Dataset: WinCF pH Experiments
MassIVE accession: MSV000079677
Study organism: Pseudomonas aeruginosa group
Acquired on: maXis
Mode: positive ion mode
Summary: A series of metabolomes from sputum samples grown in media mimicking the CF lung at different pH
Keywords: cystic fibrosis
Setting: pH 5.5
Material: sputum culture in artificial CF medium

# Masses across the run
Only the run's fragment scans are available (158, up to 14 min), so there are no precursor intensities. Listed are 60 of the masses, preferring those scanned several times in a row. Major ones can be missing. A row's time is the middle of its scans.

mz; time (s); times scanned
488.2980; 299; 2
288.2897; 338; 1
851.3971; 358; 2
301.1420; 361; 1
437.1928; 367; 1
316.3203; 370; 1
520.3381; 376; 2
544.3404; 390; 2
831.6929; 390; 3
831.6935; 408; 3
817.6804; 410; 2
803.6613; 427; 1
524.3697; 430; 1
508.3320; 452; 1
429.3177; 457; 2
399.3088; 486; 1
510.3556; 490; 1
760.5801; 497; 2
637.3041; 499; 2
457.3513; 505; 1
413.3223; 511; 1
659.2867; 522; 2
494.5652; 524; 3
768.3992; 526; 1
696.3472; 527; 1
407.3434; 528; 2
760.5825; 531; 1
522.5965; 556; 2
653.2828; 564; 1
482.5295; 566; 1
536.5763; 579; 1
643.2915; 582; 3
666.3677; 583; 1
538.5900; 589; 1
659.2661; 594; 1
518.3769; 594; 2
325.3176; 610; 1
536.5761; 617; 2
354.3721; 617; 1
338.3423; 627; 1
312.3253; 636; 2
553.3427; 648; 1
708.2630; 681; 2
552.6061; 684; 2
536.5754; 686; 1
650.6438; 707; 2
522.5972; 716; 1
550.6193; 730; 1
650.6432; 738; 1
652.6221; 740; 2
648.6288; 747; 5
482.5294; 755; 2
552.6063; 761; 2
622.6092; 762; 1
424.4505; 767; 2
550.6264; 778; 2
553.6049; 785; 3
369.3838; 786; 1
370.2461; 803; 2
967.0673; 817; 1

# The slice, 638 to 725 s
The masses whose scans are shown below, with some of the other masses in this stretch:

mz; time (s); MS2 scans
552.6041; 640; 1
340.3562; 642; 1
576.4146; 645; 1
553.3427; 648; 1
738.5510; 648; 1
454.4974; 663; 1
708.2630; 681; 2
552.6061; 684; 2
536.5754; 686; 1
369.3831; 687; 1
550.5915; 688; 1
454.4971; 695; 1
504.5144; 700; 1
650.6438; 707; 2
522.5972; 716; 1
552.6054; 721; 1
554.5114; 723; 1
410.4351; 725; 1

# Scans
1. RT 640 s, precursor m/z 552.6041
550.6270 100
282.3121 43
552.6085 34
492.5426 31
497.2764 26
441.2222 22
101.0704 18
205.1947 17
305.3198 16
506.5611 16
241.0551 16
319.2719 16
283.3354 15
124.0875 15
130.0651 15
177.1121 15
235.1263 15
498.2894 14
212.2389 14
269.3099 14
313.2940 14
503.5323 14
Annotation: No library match. No formula scored well. Neutral losses: C2H6O to 506.5611. By mass alone: 130.0651 C9H8N+, 101.0704 C4H9N2O+.

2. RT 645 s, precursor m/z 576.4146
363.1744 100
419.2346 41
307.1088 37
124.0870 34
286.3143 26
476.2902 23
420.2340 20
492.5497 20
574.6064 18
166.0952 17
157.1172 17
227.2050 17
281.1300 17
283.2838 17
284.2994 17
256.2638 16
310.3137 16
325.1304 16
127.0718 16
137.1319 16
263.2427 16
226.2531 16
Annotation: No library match. No formula scored well. By mass alone: 137.1319 C10H17+.

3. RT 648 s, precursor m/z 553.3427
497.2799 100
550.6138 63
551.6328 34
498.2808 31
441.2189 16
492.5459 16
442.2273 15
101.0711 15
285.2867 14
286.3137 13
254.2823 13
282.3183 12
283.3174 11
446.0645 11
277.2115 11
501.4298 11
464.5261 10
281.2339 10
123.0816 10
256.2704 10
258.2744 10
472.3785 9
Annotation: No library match. No formula scored well. Neutral losses: C4H8 to 497.2799. By mass alone: 101.0711 C4H9N2O+.

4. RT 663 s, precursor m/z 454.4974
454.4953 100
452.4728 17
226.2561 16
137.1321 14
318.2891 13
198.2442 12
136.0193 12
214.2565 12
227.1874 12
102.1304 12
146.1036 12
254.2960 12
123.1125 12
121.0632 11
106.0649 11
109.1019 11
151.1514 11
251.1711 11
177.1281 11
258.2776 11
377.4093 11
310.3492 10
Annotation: Ion formula C30H64NO+; adduct and structure open. A better scan would help confirm this.

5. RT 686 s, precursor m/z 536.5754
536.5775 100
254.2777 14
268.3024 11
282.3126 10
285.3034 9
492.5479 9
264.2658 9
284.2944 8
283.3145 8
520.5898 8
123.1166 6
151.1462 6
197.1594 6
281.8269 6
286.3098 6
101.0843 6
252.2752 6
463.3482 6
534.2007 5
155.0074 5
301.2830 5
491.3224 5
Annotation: Best ion formula, uncertain: C36H74NO+. A better scan would help confirm this.

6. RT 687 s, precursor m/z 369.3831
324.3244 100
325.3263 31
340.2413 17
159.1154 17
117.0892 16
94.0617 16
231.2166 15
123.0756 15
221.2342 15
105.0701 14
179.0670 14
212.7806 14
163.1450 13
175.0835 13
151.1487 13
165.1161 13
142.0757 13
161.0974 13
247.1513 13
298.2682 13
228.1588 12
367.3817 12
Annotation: Best ion formula, uncertain: C23H49N2O+. Some main peaks are unassigned, so the spectrum may be mixed.

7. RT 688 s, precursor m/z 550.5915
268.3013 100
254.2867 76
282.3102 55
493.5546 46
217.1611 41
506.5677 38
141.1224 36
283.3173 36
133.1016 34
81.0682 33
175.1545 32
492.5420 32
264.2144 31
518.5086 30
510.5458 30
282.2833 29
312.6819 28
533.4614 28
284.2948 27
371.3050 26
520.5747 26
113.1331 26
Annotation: Best ion formula, uncertain: C37H76NO+. Some main peaks are unassigned, so the spectrum may be mixed.

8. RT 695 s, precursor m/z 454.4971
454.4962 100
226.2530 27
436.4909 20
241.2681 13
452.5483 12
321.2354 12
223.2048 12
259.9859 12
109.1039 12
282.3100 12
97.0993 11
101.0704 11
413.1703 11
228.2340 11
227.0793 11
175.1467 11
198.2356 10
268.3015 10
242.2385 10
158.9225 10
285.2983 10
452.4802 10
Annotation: Best ion formula, uncertain: C30H64NO+. A better scan would help confirm this.

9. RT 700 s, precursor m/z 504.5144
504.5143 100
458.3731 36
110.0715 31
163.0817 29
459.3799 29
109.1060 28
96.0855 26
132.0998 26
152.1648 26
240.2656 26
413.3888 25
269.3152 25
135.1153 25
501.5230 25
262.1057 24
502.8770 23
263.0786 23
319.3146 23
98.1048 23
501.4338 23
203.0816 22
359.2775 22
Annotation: Best ion formula, uncertain: C32H67NNaO+. Another ion of the same compound would help confirm this. Some main peaks are unassigned, so the spectrum may be mixed.

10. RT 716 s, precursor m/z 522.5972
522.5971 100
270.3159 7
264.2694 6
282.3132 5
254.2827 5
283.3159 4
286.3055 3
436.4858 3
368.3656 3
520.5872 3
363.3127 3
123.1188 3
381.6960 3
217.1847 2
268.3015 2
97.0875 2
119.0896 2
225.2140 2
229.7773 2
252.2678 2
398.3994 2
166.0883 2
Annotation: Best ion formula, uncertain: C36H76N+.

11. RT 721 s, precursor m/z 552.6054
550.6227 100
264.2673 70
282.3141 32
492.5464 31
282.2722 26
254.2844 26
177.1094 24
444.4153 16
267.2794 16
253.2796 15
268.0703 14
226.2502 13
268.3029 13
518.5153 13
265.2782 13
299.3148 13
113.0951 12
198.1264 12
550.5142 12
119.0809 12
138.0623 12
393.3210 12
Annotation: Best ion formula, uncertain: C37H78NO+. A better scan would help confirm this. Some main peaks are unassigned, so the spectrum may be mixed.

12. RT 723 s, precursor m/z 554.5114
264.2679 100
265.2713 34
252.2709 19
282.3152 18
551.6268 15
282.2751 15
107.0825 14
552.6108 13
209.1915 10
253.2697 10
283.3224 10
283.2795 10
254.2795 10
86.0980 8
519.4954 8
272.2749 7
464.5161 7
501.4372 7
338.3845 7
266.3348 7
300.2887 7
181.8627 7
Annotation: Likely the lipid Cer 34:1;O3 (C34H67NO4, [M+H]+).

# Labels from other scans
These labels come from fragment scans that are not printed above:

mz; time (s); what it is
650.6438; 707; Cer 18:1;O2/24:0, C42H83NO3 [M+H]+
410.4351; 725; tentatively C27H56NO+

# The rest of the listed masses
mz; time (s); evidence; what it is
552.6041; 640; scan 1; unknown
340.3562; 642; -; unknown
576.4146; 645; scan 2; unknown
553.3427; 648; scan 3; unknown
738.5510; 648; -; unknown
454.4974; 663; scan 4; probably C30H64NO+
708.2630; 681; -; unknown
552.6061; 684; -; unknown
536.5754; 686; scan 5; tentatively C36H74NO+
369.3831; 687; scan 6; tentatively C23H49N2O+ (the spectrum may be mixed)
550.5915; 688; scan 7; tentatively C37H76NO+ (the spectrum may be mixed)
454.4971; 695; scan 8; tentatively C30H64NO+
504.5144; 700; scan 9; tentatively C32H67NNaO+ (the spectrum may be mixed)
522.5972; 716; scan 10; tentatively C36H76N+
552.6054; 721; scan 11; tentatively C37H78NO+ (the spectrum may be mixed)
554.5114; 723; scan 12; likely Cer 34:1;O3, C34H67NO4 [M+H]+